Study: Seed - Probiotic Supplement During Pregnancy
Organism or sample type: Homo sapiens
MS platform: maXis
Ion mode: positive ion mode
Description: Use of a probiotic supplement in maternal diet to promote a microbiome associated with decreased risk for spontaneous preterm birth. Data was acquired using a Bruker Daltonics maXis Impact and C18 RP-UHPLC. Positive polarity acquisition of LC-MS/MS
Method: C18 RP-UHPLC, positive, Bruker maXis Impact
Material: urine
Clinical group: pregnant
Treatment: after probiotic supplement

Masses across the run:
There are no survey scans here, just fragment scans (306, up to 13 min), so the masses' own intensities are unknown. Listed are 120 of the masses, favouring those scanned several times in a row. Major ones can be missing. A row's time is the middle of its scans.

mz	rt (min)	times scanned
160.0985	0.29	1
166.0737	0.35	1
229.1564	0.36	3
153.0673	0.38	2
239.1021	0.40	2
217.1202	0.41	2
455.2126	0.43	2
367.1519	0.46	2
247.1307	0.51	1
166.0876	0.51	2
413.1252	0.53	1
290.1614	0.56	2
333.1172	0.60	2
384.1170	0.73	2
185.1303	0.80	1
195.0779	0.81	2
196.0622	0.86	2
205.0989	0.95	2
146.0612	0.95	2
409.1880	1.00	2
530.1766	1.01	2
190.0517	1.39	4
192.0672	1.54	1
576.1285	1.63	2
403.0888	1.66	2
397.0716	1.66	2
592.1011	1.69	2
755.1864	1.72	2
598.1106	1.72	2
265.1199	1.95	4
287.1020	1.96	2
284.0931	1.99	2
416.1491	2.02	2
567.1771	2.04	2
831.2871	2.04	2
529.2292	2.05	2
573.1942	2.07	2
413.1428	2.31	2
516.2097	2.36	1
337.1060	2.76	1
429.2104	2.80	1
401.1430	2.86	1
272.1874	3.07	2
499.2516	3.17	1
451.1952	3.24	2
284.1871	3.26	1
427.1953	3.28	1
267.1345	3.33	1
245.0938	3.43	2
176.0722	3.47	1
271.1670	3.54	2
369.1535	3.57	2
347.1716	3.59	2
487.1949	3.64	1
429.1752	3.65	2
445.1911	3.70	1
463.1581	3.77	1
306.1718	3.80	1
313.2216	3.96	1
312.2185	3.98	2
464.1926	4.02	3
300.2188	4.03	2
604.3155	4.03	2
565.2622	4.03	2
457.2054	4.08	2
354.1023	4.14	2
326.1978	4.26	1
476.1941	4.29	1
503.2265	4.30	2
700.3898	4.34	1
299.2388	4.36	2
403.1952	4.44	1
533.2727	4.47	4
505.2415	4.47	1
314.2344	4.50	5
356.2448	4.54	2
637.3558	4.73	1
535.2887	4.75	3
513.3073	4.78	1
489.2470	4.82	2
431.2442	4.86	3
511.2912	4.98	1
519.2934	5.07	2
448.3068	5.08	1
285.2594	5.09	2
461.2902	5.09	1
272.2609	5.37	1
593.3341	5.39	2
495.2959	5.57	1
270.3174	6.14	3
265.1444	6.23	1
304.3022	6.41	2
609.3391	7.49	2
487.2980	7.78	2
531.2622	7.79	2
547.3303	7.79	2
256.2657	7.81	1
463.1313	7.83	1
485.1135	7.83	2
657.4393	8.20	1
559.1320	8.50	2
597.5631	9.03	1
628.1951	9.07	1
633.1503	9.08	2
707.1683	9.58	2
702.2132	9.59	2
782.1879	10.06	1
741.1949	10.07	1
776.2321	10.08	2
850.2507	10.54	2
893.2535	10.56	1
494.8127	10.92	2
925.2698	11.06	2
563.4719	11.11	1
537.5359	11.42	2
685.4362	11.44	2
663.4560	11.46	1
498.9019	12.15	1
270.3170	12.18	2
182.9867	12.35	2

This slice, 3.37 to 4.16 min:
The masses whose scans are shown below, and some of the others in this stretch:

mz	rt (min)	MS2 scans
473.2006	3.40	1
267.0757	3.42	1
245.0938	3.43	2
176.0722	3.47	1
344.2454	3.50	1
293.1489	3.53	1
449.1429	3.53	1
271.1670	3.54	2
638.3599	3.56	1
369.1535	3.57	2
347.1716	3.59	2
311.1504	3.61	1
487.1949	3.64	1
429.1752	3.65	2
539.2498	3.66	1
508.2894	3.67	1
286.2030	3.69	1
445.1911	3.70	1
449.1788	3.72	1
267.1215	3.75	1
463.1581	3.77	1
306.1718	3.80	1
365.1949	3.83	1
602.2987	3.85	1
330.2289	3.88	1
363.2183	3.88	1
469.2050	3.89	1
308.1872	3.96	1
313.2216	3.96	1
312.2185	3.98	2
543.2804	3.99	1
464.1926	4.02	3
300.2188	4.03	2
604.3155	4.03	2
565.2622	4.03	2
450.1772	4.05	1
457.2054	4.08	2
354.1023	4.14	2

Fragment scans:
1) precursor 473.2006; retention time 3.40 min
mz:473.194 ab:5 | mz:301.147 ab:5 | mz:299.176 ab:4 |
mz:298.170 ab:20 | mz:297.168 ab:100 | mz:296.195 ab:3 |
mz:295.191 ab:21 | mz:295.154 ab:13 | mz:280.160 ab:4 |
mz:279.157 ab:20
Likely formula C20H34O11 ([M+Na]+, ion C20H34NaO11+).
Annotated peaks:
- 279.157 C14H24NaO4+ loss of C6H10O7
- 297.168 C14H26NaO5+ loss of C6H8O6
- 301.147 C18H21O4+

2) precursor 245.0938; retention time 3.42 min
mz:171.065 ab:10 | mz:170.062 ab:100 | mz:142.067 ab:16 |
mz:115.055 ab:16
Likely formula C13H12N2O3 ([M+H]+, ion C13H13N2O3+).
Annotated peaks:
- 115.055 C9H7+ loss of C4H6N2O3
- 142.067 C10H8N+ loss of C3H5NO3
- 170.062 C11H8NO+ loss of C2H5NO2

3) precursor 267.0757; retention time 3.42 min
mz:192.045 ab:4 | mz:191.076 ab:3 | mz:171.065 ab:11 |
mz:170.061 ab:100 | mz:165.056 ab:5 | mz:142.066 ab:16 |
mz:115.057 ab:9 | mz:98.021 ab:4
Comes out with scan 2, and the two masses fit one molecule, C13H12N2O3, as [M+H]+ there and [M+Na]+ here. So this ion is probably C13H12N2NaO3+.
Ranked candidates for C13H12N2O3 [M+Na]+:
- 2-[3-(1H-indol-2-yl)prop-2-enoylamino]acetic acid, O=C(O)CNC(=O)C=Cc1cc2ccccc2[nH]1 (0.15)
- Indolyl-3-acryloylglycine, O=C(O)CNC(=O)C=Cc1c[nH]c2ccccc12 (0.05)
- not listed (0.80)
Annotated peaks:
- 115.057 C9H7+ loss of C4H5N2NaO3
- 142.066 C10H8N+ loss of C3H4NNaO3
- 165.056 C9H9O3+ loss of C4H3N2Na

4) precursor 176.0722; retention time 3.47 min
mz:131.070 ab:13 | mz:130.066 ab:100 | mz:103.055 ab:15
Likely formula C10H9NO2 ([M+H]+, ion C10H10NO2+).
Ranked candidates for C10H9NO2 [M+H]+:
- Indole-3-acetic acid, O=C(O)Cc1c[nH]c2ccccc12 (0.35)
- not listed (0.65)
Annotated peaks:
- 103.055 C8H7+ loss of C2H3NO2
- 130.066 C9H8N+ loss of CH2O2

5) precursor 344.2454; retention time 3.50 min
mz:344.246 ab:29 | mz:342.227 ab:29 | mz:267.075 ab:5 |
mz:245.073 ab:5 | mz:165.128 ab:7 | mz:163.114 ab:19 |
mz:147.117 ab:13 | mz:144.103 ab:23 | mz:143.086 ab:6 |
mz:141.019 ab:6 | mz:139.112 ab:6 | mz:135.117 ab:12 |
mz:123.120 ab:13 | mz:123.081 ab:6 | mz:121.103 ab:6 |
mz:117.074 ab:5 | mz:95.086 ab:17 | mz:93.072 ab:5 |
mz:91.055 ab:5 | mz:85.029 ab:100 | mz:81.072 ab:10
CAR 11:1;O, C18H33NO5, [M+H]+; acylcarnitine by its class-specific fragments.
Annotated peaks:
- 81.072 C6H9+
- 85.029 C4H5O2+
- 91.055 C7H7+
- 93.072 C7H9+
- 95.086 C7H11+
- 121.103 C9H13+
- 123.081 C8H11O+
- 135.117 C10H15+
- 139.112 C9H15O+
- 141.019 C6H5O4+
- 143.086 C11H11+
- 144.103 C7H14NO2+
- 147.117 C11H15+
- 163.114 C11H15O+
- 165.128 C11H17O+ loss of C7H17NO4
- 344.246 precursor

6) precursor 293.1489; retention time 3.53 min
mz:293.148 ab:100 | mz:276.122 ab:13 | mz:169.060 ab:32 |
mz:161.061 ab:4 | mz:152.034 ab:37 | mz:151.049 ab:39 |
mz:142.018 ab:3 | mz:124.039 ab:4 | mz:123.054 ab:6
Tentatively the lipid FA 8:1 amide of glutamine (C13H22N2O4, [M+Na]+).
Annotated peaks:
- 123.054 C4H8N2NaO+ loss of C9H14O3
- 151.049 C5H8N2NaO2+ loss of C8H14O2
- 161.061 C10H9O2+
- 169.060 C5H10N2NaO3+ loss of C8H12O
- 276.122 C13H19NNaO4+ loss of NH3
- 293.148 precursor

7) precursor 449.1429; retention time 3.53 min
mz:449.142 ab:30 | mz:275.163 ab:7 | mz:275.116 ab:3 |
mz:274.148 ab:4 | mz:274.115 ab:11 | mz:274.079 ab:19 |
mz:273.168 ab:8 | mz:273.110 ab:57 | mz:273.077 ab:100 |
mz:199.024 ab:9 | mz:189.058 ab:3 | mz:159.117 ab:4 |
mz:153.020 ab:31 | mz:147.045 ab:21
Likely formula C20H26O10 ([M+Na]+, ion C20H26NaO10+). This scan alone may not settle the call.
Annotated peaks:
- 147.045 C9H7O2+
- 153.020 C7H5O4+
- 273.110 C14H18NaO4+ loss of C6H8O6
- 449.142 precursor

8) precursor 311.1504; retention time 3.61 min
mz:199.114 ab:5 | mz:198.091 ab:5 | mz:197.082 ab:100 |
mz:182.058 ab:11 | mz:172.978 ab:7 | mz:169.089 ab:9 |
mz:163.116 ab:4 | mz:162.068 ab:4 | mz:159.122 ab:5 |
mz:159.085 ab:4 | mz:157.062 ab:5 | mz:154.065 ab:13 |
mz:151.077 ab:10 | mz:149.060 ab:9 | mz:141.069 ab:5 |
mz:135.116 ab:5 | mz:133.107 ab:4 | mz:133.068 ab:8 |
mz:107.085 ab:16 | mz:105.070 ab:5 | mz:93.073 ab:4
Likely formula C16H22O6 ([M+H]+, ion C16H23O6+).
Ranked candidates for C16H22O6 [M+H]+:
- COC1=C(OC)C(=O)C(CCC(C)CCC(=O)O)=C(C)C1=O (0.22)
- COc1c(O)c(C)c2c(c1OC)OC(C)(CCC(=O)O)CC2 (0.14)
- not listed (0.64)
Annotated peaks:
- 105.070 C8H9+
- 107.085 C8H11+
- 135.116 C10H15+ loss of C6H8O6
- 141.069 C11H9+
- 149.060 C9H9O2+ loss of C7H14O4
- 151.077 C9H11O2+ loss of C7H12O4
- 197.082 C10H13O4+ loss of C6H10O2
- 199.114 C14H15O+

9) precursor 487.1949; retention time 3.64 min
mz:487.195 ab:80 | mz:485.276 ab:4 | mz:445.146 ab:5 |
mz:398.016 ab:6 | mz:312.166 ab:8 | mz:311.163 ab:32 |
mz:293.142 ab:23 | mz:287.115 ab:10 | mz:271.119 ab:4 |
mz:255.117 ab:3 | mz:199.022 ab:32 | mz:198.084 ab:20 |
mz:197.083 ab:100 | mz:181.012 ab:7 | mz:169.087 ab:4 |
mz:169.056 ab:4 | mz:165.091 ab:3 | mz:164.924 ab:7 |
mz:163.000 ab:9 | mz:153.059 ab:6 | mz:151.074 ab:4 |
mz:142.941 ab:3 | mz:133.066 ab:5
[M+Na]+ of C24H32O9; a weak lead is 16-Glucuronide-estriol, CC12CCC3c4ccc(O)cc4CCC3C1CC(OC1OC(C(=O)O)C(O)C(O)C1O)C2O or something close to it.
Annotated peaks:
- 133.066 C9H9O+
- 169.087 C9H13O3+
- 181.012 C6H6NaO5+
- 197.083 C10H13O4+
- 199.022 C6H8NaO6+
- 293.142 C16H21O5+ loss of C8H11NaO4
- 311.163 C18H24NaO3+ loss of C6H8O6
- 445.146 C21H26NaO9+ loss of C3H6
- 487.195 precursor

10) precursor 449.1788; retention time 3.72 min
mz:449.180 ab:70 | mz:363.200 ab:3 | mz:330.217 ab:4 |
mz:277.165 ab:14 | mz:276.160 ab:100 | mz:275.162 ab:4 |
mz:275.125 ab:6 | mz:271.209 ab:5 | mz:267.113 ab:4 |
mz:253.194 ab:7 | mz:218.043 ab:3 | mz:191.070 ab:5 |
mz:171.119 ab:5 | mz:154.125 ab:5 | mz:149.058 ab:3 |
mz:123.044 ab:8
Likely formula C21H30O9 ([M+Na]+, ion C21H30NaO9+). This ion alone may not settle the call.
Annotated peaks:
- 171.119 C13H15+
- 275.125 C14H20NaO4+ loss of C7H10O5
- 449.180 precursor

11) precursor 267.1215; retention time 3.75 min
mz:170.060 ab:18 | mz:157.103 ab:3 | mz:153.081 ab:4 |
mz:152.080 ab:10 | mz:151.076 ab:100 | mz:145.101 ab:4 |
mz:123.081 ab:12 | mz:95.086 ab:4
No confident formula. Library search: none.

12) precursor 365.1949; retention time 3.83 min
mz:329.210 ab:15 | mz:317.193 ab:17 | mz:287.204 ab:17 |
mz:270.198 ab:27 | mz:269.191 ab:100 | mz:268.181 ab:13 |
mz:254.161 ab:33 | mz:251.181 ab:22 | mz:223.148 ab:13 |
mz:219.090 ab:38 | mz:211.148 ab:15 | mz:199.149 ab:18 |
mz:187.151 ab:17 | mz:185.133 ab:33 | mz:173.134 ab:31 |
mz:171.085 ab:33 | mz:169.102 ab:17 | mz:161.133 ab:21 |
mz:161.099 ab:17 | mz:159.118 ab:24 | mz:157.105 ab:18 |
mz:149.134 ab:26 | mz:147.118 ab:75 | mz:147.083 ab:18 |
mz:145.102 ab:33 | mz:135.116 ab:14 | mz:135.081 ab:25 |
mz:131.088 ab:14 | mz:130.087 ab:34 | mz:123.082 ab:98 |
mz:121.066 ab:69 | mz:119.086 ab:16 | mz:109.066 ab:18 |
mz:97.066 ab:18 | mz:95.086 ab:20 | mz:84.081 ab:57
Best ion formula, uncertain: C16H33N2O3S2+.
Ranked candidates for C16H32N2O3S2 [M+H]+:
- CSCCC(CCCCC(=O)NCCCCC(N)C(=O)O)SC (in silico) (0.12)
- not listed (0.88)
Annotated peaks:
- 84.081 C5H10N+
- 95.086 C7H11+
- 97.066 C6H9O+
- 109.066 C7H9O+
- 119.086 C9H11+
- 121.066 C8H9O+
- 123.082 C8H11O+
- 130.087 C6H12NO2+
- 135.081 C9H11O+
- 135.116 C10H15+
- 145.102 C11H13+
- 147.083 C7H15OS+
- 147.118 C11H15+
- 149.134 C11H17+
- 157.105 C9H17S+
- 159.118 C12H15+
- 161.099 C11H13O+
- 161.133 C12H17+
- 169.102 C13H13+
- 171.085 C9H15OS+ loss of C7H18N2O2S
- 173.134 C13H17+
- 185.133 C14H17+
- 187.151 C14H19+
- 199.149 C15H19+
- 211.148 C11H19N2O2+
- 219.090 C10H19OS2+ loss of C6H14N2O2
- 223.148 C9H23N2O2S+ loss of C7H10OS
- 251.181 C11H27N2O2S+ loss of C5H6OS
- 254.161 C14H24NOS+
- 287.204 C16H31O2S+ loss of H2N2OS
- 317.193 C15H29N2O3S+ loss of CH4S

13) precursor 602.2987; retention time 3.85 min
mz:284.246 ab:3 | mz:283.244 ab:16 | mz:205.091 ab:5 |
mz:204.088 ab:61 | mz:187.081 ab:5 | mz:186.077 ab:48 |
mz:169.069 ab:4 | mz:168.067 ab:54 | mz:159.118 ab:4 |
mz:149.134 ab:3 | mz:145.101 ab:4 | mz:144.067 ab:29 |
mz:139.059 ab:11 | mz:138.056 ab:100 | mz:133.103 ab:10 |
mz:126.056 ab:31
Best ion formula, uncertain: C29H48NO10S+.
Annotated peaks:
- 126.056 C6H8NO2+
- 133.103 C10H13+
- 138.056 C7H8NO2+
- 144.067 C6H10NO3+
- 159.118 C12H15+
- 168.067 C8H10NO3+
- 186.077 C8H12NO4+

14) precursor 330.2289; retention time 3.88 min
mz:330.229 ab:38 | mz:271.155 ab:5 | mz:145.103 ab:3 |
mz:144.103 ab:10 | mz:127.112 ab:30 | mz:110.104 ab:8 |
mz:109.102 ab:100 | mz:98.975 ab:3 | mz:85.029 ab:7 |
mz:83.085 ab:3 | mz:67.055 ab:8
Likely formula C17H31NO5 ([M+H]+, ion C17H32NO5+).
Annotated peaks:
- 67.055 C5H7+
- 85.029 C4H5O2+
- 109.102 C8H13+
- 127.112 C8H15O+
- 144.103 C7H14NO2+ loss of C10H18O3
- 271.155 C14H23O5+ loss of C3H9N
- 330.229 precursor

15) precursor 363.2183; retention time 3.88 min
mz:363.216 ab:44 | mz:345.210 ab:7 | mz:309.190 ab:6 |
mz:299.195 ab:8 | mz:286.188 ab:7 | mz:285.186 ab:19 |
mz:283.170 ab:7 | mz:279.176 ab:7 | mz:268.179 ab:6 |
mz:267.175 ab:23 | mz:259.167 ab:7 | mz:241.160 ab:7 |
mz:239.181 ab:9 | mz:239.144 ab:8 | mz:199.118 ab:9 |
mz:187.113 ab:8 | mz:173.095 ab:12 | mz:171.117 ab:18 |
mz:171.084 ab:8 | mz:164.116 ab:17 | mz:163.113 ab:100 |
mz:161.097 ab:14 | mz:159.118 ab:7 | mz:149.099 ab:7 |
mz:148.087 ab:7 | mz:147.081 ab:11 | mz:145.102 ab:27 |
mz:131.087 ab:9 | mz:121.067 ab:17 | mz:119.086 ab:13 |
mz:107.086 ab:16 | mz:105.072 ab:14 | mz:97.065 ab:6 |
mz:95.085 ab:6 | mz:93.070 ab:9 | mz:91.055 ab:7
Likely formula C21H30O5 ([M+H]+, ion C21H31O5+).
Ranked candidates for C21H30O5 [M+H]+:
- CC12CCC(=O)C=C1CCC1C2C(=O)CC2(C)C1CCC2(O)C(O)CO (0.16)
- CC(=O)C1C(O)C(O)C2C3CCC4=CC(=O)CCC4(C)C3C(O)CC12C (0.03)
- CC12CCC(=O)C=C1CCC1C2C(=O)CC2(C)C(C(O)CO)CCC12O (0.03)
- not listed (0.78)
Annotated peaks:
- 91.055 C7H7+
- 93.070 C7H9+
- 95.085 C7H11+
- 97.065 C6H9O+
- 105.072 C8H9+
- 107.086 C8H11+
- 119.086 C9H11+
- 121.067 C8H9O+
- 131.087 C10H11+
- 145.102 C11H13+
- 147.081 C10H11O+
- 159.118 C12H15+
- 161.097 C11H13O+
- 163.113 C11H15O+
- 171.117 C13H15+ loss of C8H16O5
- 187.113 C13H15O+ loss of C8H16O4
- 239.181 C18H23+ loss of C3H8O5
- 241.160 C17H21O+ loss of C4H10O4
- 267.175 C19H23O+
- 279.176 C20H23O+
- 283.170 C19H23O2+
- 285.186 C19H25O2+ loss of C2H6O3
- 309.190 C21H25O2+ loss of 3 H2O
- 345.210 C21H29O4+ loss of H2O
- 363.216 precursor

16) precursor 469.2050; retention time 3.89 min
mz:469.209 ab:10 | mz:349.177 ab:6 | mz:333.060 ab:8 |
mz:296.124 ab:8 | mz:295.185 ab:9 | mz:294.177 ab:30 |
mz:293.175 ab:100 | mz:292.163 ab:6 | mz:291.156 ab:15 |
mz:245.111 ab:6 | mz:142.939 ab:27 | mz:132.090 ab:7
Best ion formula, uncertain: C21H34NaO10+.
Annotated peaks:
- 291.156 C15H24NaO4+ loss of C6H10O6
- 293.175 C15H26NaO4+ loss of C6H8O6
- 469.209 precursor

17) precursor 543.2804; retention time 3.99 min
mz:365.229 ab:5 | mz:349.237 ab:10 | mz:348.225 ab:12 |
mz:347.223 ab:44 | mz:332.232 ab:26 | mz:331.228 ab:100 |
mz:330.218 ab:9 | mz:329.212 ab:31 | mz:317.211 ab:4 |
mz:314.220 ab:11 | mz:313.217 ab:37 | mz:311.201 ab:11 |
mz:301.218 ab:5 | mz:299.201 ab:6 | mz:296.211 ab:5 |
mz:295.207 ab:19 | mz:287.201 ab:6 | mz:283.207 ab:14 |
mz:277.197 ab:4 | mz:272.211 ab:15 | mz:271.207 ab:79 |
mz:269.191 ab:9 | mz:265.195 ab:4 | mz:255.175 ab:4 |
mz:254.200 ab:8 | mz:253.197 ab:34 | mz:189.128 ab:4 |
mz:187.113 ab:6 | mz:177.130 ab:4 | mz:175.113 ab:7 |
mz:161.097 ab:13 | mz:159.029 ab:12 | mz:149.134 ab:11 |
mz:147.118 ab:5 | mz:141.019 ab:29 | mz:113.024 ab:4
Likely formula C27H42O11 ([M+H]+, ion C27H43O11+).
Ranked candidates for C27H42O11 [M+H]+:
- Cortolone-3-glucuronide, CC12CC(OC3OC(C(=O)O)C(O)C(O)C3O)CCC1CCC1C2C(=O)CC2(C)C1CCC2(O)C(O)CO (0.27)
- CC12CCC(O)CC1CCC1C2C(O)CC2(C)C1CCC2(O)C(=O)COC1OC(C(=O)O)C(O)C(O)C1O (0.10)
- CC12CCC(OC3OC(C(=O)O)C(O)C(O)C3O)CC1CCC1C2C(=O)CC2(C)C1CCC2(O)C(O)CO (0.09)
- CC12CCC(O)CC1CCC1C2C(=O)CC2(C)C1CCC2(OC(=O)C(O)C(O)C(O)C(O)CO)C(=O)CO (0.05)
- not listed (0.49)
Annotated peaks:
- 141.019 C6H5O4+
- 147.118 C11H15+
- 149.134 C11H17+
- 159.029 C6H7O5+
- 161.097 C11H13O+
- 175.113 C12H15O+
- 177.130 C12H17O+
- 187.113 C13H15O+
- 253.197 C19H25+
- 255.175 C18H23O+
- 265.195 C20H25+
- 269.191 C19H25O+
- 271.207 C19H27O+
- 283.207 C20H27O+
- 287.201 C19H27O2+
- 295.207 C21H27O+
- 299.201 C20H27O2+
- 301.218 C20H29O2+
- 313.217 C21H29O2+
- 329.212 C21H29O3+
- 331.228 C21H31O3+
- 347.223 C21H31O4+ loss of C6H12O7
- 349.237 C21H33O4+ loss of C6H10O7

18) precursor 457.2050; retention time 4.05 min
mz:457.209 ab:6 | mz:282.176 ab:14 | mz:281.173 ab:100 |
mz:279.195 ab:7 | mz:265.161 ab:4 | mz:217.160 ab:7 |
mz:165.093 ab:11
Likely metal adduct ion.

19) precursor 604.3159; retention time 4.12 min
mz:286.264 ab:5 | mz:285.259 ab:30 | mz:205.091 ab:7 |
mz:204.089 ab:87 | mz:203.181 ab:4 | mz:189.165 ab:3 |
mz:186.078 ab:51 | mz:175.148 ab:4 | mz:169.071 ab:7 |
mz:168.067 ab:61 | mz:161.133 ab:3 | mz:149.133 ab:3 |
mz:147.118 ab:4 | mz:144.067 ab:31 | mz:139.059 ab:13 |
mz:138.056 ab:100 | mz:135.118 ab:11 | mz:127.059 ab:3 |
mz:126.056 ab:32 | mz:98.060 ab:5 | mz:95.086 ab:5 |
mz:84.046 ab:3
Small ions: 135.118 C10H15+. Ranked ion formulas (unconfirmed): C29H50NO10S+, score 0.17. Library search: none.

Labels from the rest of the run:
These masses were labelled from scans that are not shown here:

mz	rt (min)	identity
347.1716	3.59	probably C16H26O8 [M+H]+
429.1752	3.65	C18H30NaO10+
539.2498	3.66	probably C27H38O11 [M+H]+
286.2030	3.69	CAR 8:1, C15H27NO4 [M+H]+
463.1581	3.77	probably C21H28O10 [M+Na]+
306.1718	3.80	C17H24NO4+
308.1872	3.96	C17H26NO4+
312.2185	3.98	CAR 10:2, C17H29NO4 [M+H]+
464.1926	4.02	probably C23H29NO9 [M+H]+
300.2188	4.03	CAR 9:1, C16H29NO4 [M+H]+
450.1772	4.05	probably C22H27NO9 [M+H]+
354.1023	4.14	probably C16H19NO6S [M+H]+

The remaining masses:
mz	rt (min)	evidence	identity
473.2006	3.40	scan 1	probably C20H34O11 [M+Na]+
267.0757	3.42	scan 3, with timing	probably [M+Na]+ of the molecule that gives 245.0938 (C13H12N2O3)
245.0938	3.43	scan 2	probably C13H12N2O3 [M+H]+
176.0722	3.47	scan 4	probably C10H9NO2 [M+H]+
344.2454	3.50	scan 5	CAR 11:1;O, C18H33NO5 [M+H]+
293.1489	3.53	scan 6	tentatively FA 8:1 amide of glutamine, C13H22N2O4 [M+Na]+
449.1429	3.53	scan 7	probably C20H26O10 [M+Na]+
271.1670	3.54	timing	probably [M+H]+ of the molecule that gives 293.1489 (tentatively FA 8:1 amide of glutamine)
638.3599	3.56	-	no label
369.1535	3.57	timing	probably [M+Na]+ of the molecule that gives 347.1716 (C16H26O8)
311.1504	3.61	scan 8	probably C16H22O6 [M+H]+
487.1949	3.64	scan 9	tentatively 16-Glucuronide-estriol or an isomer, C24H32O9 [M+Na]+
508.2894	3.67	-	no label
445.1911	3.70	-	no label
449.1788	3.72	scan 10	probably C21H30O9 [M+Na]+
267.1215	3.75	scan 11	no label
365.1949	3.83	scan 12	tentatively C16H33N2O3S2+
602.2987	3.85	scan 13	tentatively C29H48NO10S+
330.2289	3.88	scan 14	probably C17H31NO5 [M+H]+
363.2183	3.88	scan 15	probably C21H30O5 [M+H]+
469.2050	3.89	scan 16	tentatively C21H34NaO10+
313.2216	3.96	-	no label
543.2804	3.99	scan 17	probably C27H42O11 [M+H]+
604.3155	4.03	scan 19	no label
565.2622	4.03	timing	probably [M+Na]+ of the molecule that gives 543.2804 (C27H42O11)
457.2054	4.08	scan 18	probably a metal adduct ion

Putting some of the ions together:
- At 3.43 min, 2 masses probably come from one molecule, C13H12N2O3: 245.0938 [M+H]+ and 267.0757 [M+Na]+.
- At 3.53 min, 2 masses probably come from one molecule, tentatively FA 8:1 amide of glutamine (C13H22N2O4): 293.1489 [M+Na]+ and 271.1670 [M+H]+.
- At 3.59 min, 2 masses probably come from one molecule, C16H26O8: 347.1716 [M+H]+ and 369.1535 [M+Na]+.
- At 3.99 min, 2 masses probably come from one molecule, C27H42O11: 543.2804 [M+H]+ and 565.2622 [M+Na]+.